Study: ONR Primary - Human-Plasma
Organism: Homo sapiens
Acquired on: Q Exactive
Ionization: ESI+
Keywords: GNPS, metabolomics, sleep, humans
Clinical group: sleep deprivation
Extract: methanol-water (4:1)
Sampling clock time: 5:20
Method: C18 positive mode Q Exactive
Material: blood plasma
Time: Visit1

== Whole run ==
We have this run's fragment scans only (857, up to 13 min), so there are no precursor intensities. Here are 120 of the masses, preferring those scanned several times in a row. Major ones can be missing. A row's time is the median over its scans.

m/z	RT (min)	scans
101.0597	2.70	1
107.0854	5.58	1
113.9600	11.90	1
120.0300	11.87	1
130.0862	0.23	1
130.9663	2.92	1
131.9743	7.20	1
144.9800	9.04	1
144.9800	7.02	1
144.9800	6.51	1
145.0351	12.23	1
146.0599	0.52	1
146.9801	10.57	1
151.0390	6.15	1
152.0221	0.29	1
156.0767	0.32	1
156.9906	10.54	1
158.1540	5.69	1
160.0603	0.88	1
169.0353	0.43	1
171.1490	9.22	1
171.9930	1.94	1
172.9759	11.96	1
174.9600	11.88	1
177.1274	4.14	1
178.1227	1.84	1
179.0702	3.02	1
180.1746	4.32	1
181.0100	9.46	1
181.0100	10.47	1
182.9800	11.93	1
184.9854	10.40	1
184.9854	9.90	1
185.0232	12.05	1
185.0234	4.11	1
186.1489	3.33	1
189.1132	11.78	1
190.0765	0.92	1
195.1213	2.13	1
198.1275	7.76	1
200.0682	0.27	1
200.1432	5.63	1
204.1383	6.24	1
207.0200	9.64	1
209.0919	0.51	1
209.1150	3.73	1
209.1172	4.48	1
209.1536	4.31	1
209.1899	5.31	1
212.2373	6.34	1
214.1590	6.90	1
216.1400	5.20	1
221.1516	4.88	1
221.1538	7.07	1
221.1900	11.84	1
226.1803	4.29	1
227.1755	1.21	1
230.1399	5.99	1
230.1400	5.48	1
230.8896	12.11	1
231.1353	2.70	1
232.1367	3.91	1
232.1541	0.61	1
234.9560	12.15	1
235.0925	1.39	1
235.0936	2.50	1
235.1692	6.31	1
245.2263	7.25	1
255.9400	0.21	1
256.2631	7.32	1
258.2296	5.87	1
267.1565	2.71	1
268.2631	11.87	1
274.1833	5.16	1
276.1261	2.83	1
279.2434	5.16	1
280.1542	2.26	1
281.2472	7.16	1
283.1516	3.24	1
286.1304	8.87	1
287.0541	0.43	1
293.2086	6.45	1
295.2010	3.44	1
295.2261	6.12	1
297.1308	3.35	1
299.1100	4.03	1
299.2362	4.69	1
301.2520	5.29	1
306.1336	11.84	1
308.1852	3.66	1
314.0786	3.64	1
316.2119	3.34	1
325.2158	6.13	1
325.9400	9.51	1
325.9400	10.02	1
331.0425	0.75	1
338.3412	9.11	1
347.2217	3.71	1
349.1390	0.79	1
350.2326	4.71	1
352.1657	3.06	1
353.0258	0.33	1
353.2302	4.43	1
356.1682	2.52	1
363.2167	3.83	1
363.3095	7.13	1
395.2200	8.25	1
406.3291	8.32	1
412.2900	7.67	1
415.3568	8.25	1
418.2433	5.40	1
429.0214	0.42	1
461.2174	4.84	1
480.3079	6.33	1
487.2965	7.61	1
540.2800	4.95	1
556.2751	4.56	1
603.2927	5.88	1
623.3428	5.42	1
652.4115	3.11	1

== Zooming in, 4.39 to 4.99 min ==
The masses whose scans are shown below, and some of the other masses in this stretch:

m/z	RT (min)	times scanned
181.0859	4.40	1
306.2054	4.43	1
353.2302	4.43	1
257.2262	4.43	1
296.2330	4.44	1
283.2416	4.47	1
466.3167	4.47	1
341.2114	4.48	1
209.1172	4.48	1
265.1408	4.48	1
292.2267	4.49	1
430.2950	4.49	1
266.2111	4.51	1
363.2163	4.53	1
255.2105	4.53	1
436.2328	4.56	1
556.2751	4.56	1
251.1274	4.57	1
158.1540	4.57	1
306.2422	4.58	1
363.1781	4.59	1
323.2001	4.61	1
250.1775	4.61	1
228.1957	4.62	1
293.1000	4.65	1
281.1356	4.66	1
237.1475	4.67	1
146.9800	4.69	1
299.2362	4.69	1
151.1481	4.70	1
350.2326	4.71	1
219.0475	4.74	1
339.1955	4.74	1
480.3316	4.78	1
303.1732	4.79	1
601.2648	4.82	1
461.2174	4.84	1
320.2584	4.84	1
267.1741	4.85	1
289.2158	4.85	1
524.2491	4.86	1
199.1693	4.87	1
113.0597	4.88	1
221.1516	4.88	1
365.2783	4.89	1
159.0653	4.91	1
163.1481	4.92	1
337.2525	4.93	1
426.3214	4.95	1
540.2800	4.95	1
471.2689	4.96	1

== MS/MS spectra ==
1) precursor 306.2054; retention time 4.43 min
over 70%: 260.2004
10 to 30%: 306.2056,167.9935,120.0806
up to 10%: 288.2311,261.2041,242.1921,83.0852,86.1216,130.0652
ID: Tentative composition C18H28NO3+.
Candidates for C18H27NO3 [M+H]+, with the chance of each:
- CCCCCC(O)C=CCNC(Cc1ccccc1)C(=O)O, p=0.19
- something else, p=0.81
Assigned peaks:
- m/z 306.2056 C18H28NO3+ precursor
- m/z 260.2004 C17H26NO+ (CH2O2 lost)
- m/z 130.0652 C9H8N+
- m/z 120.0806 C8H10N+
- m/z 83.0852 C6H11+

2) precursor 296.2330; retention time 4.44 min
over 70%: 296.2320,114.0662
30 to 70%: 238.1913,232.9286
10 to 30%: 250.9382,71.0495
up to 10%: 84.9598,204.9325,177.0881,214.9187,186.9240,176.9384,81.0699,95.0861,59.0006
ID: By mass alone: 114.0662 C4H8N3O+, 71.0495 C4H7O+.

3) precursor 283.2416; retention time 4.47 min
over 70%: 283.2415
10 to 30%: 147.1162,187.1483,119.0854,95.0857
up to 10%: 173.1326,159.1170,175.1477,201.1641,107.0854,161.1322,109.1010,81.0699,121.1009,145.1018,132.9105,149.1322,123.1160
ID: Composition C21H31+; not identified further.
Candidates for C21H34O2 [M+H-2H2O]+, with the chance of each:
- C=CC1CCC2C3C(O)CC4CC(O)CCC4(C)C3CCC12C, p=0.15
- C=CC1CCC2C3CCC4CC(O)CCC4(C)C3CC(O)C12C, p=0.09
- something else, p=0.76
Assigned peaks:
- m/z 283.2415 C21H31+ precursor
- m/z 201.1641 C15H21+ (C6H10 lost)
- m/z 187.1483 C14H19+ (C7H12 lost)
- m/z 175.1477 C13H19+
- m/z 173.1326 C13H17+
- m/z 161.1322 C12H17+
- m/z 159.1170 C12H15+
- m/z 149.1322 C11H17+
- m/z 147.1162 C11H15+
- m/z 145.1018 C11H13+
- m/z 123.1160 C9H15+
- m/z 121.1009 C9H13+
- m/z 119.0854 C9H11+
- m/z 109.1010 C8H13+
- m/z 107.0854 C8H11+
- m/z 95.0857 C7H11+
- m/z 81.0699 C6H9+

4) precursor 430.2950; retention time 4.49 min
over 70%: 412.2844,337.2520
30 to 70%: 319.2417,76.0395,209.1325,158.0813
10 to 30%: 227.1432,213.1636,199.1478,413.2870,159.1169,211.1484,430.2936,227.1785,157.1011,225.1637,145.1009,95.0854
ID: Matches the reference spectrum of glycocholic acid. Formula C26H43NO6, ion [M+H-2H2O]+, structure CC(CCC(=O)NCC(=O)O)C1CCC2C3C(O)CC4CC(O)CCC4(C)C3CC(O)C12C.
Assigned peaks:
- m/z 430.2936 C26H40NO4+ precursor
- m/z 412.2844 C26H38NO3+ (H2O lost)
- m/z 337.2520 C24H33O+ (C2H7NO3 lost)
- m/z 319.2417 C24H31+
- m/z 227.1785 C17H23+
- m/z 227.1432 C16H19O+
- m/z 225.1637 C17H21+
- m/z 213.1636 C16H21+
- m/z 211.1484 C16H19+
- m/z 209.1325 C16H17+
- m/z 199.1478 C15H19+
- m/z 159.1169 C12H15+
- m/z 158.0813 C7H12NO3+ (piece *C(C)CCC(=O)NCC(=O)O)
- m/z 157.1011 C12H13+
- m/z 145.1009 C11H13+
- m/z 95.0854 C7H11+
- m/z 76.0395 C2H6NO2+

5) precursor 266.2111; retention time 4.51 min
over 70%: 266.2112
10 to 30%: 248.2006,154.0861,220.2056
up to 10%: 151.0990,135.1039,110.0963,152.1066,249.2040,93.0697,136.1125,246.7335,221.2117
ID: Composition C16H28NO2+; not identified further.
Assigned peaks:
- m/z 266.2112 C16H28NO2+ precursor
- m/z 248.2006 C16H26NO+ (H2O lost)
- m/z 220.2056 C15H26N+ (CH2O2 lost)
- m/z 154.0861 C8H12NO2+
- m/z 152.1066 C9H14NO+
- m/z 136.1125 C9H14N+
- m/z 110.0963 C7H12N+
- m/z 93.0697 C7H9+

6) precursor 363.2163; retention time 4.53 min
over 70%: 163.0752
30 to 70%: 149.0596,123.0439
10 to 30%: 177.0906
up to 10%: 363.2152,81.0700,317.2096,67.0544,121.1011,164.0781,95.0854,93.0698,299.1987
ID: Composition C21H31O5+; not identified further.
Assigned peaks:
- m/z 363.2152 C21H31O5+ precursor
- m/z 177.0906 C11H13O2+
- m/z 163.0752 C10H11O2+
- m/z 149.0596 C9H9O2+
- m/z 123.0439 C7H7O2+
- m/z 121.1011 C9H13+
- m/z 95.0854 C7H11+
- m/z 93.0698 C7H9+
- m/z 81.0700 C6H9+
- m/z 67.0544 C5H7+

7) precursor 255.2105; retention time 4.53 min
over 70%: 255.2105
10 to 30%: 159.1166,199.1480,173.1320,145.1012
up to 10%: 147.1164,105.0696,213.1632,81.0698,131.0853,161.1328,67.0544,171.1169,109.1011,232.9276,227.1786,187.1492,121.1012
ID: Composition C19H27+; not identified further.
Assigned peaks:
- m/z 255.2105 C19H27+ precursor
- m/z 227.1786 C17H23+ (C2H4 lost)
- m/z 213.1632 C16H21+ (C3H6 lost)
- m/z 199.1480 C15H19+ (C4H8 lost)
- m/z 173.1320 C13H17+ (C6H10 lost)
- m/z 171.1169 C13H15+ (C6H12 lost)
- m/z 161.1328 C12H17+ (C7H10 lost)
- m/z 159.1166 C12H15+ (C7H12 lost)
- m/z 147.1164 C11H15+
- m/z 145.1012 C11H13+
- m/z 131.0853 C10H11+
- m/z 121.1012 C9H13+
- m/z 109.1011 C8H13+
- m/z 105.0696 C8H9+
- m/z 81.0698 C6H9+
- m/z 67.0544 C5H7+

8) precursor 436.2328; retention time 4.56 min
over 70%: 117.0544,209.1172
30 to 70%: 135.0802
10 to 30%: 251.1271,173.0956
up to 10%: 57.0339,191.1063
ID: Likely formula C23H30O7 ([M+NH4]+, ion C23H34NO7+).
Candidates for C23H30O7 [M+NH4]+, with the chance of each:
- CC(=O)OCC(O)COc1ccc(C(C)(C)c2ccc(OCC(O)CO)cc2)cc1 (in silico), p=0.20
- CC(=O)OC(CO)COc1ccc(C(C)(C)c2ccc(OCC(O)CO)cc2)cc1 (in silico), p=0.04
- something else, p=0.76
Assigned peaks:
- m/z 251.1271 C14H19O4+
- m/z 209.1172 C12H17O3+
- m/z 191.1063 C12H15O2+
- m/z 173.0956 C12H13O+
- m/z 135.0802 C9H11O+
- m/z 117.0544 C5H9O3+
- m/z 57.0339 C3H5O+

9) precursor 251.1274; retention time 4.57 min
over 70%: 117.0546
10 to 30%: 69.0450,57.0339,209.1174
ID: Composition C14H19O4+; not identified further.
Candidates for C14H18O4 [M+H]+, with the chance of each:
- (2-benzyl-2-methyl-1,3-dioxolan-4-yl)methyl acetate, CC(=O)OCC1COC(C)(Cc2ccccc2)O1, p=0.10
- [2-(1-phenylethyl)-1,3-dioxolan-4-yl]methyl acetate, CC(=O)OCC1COC(C(C)c2ccccc2)O1, p=0.07
- something else, p=0.83
Assigned peaks:
- m/z 209.1174 C12H17O3+ (C2H2O lost)
- m/z 117.0546 C5H9O3+
- m/z 57.0339 C3H5O+

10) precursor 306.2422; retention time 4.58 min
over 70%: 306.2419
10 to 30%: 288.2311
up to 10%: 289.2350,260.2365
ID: Composition C19H32NO2+; not identified further.
Assigned peaks:
- m/z 306.2419 C19H32NO2+ precursor
- m/z 288.2311 C19H30NO+ (H2O lost)
- m/z 260.2365 C18H30N+ (CH2O2 lost)

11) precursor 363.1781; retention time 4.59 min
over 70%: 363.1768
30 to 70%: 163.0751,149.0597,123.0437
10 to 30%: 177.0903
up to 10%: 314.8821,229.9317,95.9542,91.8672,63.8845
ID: By mass alone: 123.0437 C7H7O2+. Formula candidates: C18H28NaO6+ 0.09.

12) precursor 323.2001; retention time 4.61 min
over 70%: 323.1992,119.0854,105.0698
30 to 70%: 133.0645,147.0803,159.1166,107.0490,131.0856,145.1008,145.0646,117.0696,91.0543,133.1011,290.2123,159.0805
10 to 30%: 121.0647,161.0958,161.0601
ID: Composition C22H27O2+; not identified further.
Assigned peaks:
- m/z 323.1992 C22H27O2+ precursor
- m/z 161.0958 C11H13O+
- m/z 161.0601 C10H9O2+
- m/z 159.1166 C12H15+
- m/z 159.0805 C11H11O+
- m/z 147.0803 C10H11O+
- m/z 145.1008 C11H13+
- m/z 145.0646 C10H9O+
- m/z 133.1011 C10H13+
- m/z 133.0645 C9H9O+
- m/z 131.0856 C10H11+
- m/z 121.0647 C8H9O+
- m/z 119.0854 C9H11+
- m/z 117.0696 C9H9+
- m/z 107.0490 C7H7O+
- m/z 105.0698 C8H9+
- m/z 91.0543 C7H7+

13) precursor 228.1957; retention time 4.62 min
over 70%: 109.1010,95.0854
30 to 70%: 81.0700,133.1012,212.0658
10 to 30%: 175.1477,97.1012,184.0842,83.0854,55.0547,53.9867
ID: Composition C13H26NO2+; not identified further.
Assigned peaks:
- m/z 175.1477 C13H19+ (2 H2O + NH3 lost)
- m/z 133.1012 C10H13+
- m/z 109.1010 C8H13+
- m/z 97.1012 C7H13+
- m/z 95.0854 C7H11+
- m/z 83.0854 C6H11+
- m/z 81.0700 C6H9+
- m/z 55.0547 C4H7+

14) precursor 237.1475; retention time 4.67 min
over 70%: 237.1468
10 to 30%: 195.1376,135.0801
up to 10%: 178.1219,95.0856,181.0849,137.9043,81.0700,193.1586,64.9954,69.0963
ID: Neutral losses: C2H2O to 195.1376, CO2 to 193.1586, C4H8 to 181.0849. By mass alone: 135.0801 C9H11O+, 95.0856 C7H11+, 81.0700 C6H9+.

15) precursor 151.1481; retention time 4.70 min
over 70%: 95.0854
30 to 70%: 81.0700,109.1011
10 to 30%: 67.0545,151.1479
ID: Composition C11H19+; not identified further.
Assigned peaks:
- m/z 151.1479 C11H19+ precursor
- m/z 109.1011 C8H13+ (C3H6 lost)
- m/z 95.0854 C7H11+ (C4H8 lost)
- m/z 81.0700 C6H9+ (C5H10 lost)
- m/z 67.0545 C5H7+ (C6H12 lost)

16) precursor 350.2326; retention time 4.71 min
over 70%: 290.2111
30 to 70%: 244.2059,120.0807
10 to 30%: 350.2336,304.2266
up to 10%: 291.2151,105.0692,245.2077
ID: Likely formula C20H31NO4 ([M+H]+, ion C20H32NO4+).
Candidates for C20H31NO4 [M+H]+, with the chance of each:
- CCCCCCCCC(NC(Cc1ccccc1)C(=O)O)C(=O)OC (in silico), p=0.14
- something else, p=0.86
Assigned peaks:
- m/z 350.2336 C20H32NO4+ precursor
- m/z 304.2266 C19H30NO2+ (CH2O2 lost)
- m/z 290.2111 C18H28NO2+ (C2H4O2 lost)
- m/z 244.2059 C17H26N+
- m/z 120.0807 C8H10N+
- m/z 105.0692 C8H9+

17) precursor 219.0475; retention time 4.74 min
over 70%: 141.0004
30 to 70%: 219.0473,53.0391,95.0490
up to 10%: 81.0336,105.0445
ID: Diphenylsulfone, C12H10O2S, [M+H]+, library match (level 2). SMILES O=S(=O)(c1ccccc1)c1ccccc1.
Assigned peaks:
- m/z 219.0473 C12H11O2S+ precursor
- m/z 141.0004 C6H5O2S+ (piece *S(=O)(=O)c1ccccc1)
- m/z 95.0490 C6H7O+
- m/z 81.0336 C5H5O+
- m/z 53.0391 C4H5+

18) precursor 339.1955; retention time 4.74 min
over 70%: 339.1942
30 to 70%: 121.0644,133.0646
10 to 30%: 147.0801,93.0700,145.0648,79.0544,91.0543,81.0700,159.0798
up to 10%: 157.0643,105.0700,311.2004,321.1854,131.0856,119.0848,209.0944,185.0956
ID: Composition C22H27O3+; not identified further.
Assigned peaks:
- m/z 339.1942 C22H27O3+ precursor
- m/z 321.1854 C22H25O2+ (H2O lost)
- m/z 311.2004 C21H27O2+ (CO lost)
- m/z 185.0956 C13H13O+
- m/z 159.0798 C11H11O+
- m/z 157.0643 C11H9O+
- m/z 147.0801 C10H11O+
- m/z 145.0648 C10H9O+
- m/z 133.0646 C9H9O+
- m/z 131.0856 C10H11+
- m/z 121.0644 C8H9O+
- m/z 119.0848 C9H11+
- m/z 105.0700 C8H9+
- m/z 93.0700 C7H9+
- m/z 91.0543 C7H7+
- m/z 81.0700 C6H9+
- m/z 79.0544 C6H7+

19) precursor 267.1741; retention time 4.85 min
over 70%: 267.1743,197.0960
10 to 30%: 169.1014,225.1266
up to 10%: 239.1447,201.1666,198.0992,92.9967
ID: Composition C19H23O+; not identified further.
Assigned peaks:
- m/z 267.1743 C19H23O+ precursor
- m/z 225.1266 C16H17O+ (C3H6 lost)
- m/z 197.0960 C14H13O+ (C5H10 lost)
- m/z 169.1014 C13H13+ (C6H10O lost)

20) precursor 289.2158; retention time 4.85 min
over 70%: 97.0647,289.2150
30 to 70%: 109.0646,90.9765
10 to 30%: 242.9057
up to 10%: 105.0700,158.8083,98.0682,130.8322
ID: [M+H]+ of C19H28O2, probably Testosterone, CC12CCC(=O)C=C1CCC1C2CCC2(C)C(O)CCC12.
Candidates for C19H28O2 [M+H]+, with the chance of each:
- Testosterone, CC12CCC(=O)C=C1CCC1C2CCC2(C)C(O)CCC12, p=0.73
- CC12CCC(=O)C=C1CCC1C3CCCC3(CO)CCC12, p=0.04
- Benorterone, CC12CCC(=O)C=C1CC1C2CCC2(C)C1CCC2(C)O, p=0.03
- something else, p=0.20
Assigned peaks:
- m/z 289.2150 C19H29O2+ precursor
- m/z 109.0646 C7H9O+
- m/z 105.0700 C8H9+
- m/z 97.0647 C6H9O+

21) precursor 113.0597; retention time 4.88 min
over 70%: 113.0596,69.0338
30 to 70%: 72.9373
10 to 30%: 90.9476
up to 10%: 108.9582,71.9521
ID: Tentatively (Hydroxyethyl)methacrylate, C=C(C)C(=O)OCCO (C6H10O3, [M+H-H2O]+).
Candidates for C6H10O3 [M+H-H2O]+, with the chance of each:
- (Hydroxyethyl)methacrylate, C=C(C)C(=O)OCCO, p=0.70
- something else, p=0.30
Assigned peaks:
- m/z 113.0596 C6H9O2+ precursor
- m/z 69.0338 C4H5O+ (C2H4O lost)

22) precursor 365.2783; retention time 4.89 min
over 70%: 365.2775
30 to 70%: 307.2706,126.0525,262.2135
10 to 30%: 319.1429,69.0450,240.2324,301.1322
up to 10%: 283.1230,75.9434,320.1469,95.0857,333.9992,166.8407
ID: [M+Na]+ of C19H38N2O3; probably Lauramidopropyl betaine, CCCCCCCCCCCC(=O)NCCC[N+](C)(C)CC(=O)[O-] or a near isomer. Class: Carboxylic acids and derivatives.
Assigned peaks:
- m/z 365.2775 C19H38N2NaO3+ precursor
- m/z 307.2706 C17H36N2NaO+ (C2H2O2 lost)
- m/z 262.2135 C15H29NNaO+
- m/z 240.2324 C15H30NO+
- m/z 126.0525 C4H9NNaO2+
- m/z 95.0857 C7H11+
- m/z 69.0450 C3H5N2+

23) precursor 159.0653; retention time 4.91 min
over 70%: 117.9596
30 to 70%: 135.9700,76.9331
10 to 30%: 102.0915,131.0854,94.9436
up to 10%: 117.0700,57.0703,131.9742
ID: Likely inorganic or metal-containing ion. A better scan would help confirm this.

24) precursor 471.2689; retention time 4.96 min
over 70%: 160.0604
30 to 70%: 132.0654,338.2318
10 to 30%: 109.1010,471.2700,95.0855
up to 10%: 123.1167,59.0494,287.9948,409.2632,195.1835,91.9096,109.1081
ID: By mass alone: 160.0604 C6H10NO4+, 132.0654 C5H10NO3+, 123.1167 C9H15+, 109.1010 C8H13+, 95.0855 C7H11+, 59.0494 C3H7O+. Formula candidates: C23H39N2O8+ 0.17.

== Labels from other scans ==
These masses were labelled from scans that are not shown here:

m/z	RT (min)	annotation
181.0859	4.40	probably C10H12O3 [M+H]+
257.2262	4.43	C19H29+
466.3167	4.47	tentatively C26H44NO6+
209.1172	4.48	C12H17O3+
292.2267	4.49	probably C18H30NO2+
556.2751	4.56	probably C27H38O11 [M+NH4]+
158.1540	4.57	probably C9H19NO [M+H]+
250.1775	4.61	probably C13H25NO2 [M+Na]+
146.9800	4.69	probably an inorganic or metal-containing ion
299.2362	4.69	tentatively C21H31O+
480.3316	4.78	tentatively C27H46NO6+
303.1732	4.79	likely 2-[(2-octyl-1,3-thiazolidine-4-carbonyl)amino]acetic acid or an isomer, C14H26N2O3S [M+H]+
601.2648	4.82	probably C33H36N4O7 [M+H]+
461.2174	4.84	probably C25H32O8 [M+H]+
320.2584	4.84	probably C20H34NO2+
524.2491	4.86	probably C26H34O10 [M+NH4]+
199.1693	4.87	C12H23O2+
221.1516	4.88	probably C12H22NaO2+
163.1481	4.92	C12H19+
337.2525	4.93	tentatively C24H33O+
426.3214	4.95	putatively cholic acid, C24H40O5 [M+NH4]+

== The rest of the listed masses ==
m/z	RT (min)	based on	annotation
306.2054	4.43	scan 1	tentatively C18H28NO3+
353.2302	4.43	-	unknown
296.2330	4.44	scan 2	unknown
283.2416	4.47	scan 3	C21H31+
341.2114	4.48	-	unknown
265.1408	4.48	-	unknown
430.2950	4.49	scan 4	putatively glycocholic acid, C26H43NO6 [M+H-2H2O]+
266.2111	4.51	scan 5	C16H28NO2+
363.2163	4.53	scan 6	C21H31O5+
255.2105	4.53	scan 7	C19H27+
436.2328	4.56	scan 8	probably C23H30O7 [M+NH4]+
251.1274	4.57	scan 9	C14H19O4+
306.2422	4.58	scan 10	C19H32NO2+
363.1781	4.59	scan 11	unknown
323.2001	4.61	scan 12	C22H27O2+
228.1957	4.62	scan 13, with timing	probably [M+H]+ of the molecule that gives 250.1775 (C13H25NO2)
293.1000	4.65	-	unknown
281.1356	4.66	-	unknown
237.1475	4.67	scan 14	unknown
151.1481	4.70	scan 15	C11H19+
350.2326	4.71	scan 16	probably C20H31NO4 [M+H]+
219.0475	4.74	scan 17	putatively Diphenylsulfone, C12H10O2S [M+H]+, usually a lab contaminant
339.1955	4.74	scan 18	C22H27O3+
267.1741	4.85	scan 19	C19H23O+
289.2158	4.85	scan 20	likely Testosterone, C19H28O2 [M+H]+
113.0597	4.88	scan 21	tentatively (Hydroxyethyl)methacrylate, C6H10O3 [M+H-H2O]+, usually a lab contaminant
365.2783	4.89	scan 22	likely Lauramidopropyl betaine or an isomer, C19H38N2O3 [M+Na]+, usually a lab contaminant
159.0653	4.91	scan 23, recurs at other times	probably an inorganic or metal-containing ion (perhaps background, or a peak's tail)
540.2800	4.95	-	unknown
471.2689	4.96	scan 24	unknown

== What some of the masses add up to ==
- At 4.61 min, 2 masses probably come from one molecule, C13H25NO2: 250.1775 [M+Na]+ and 228.1957 [M+H]+.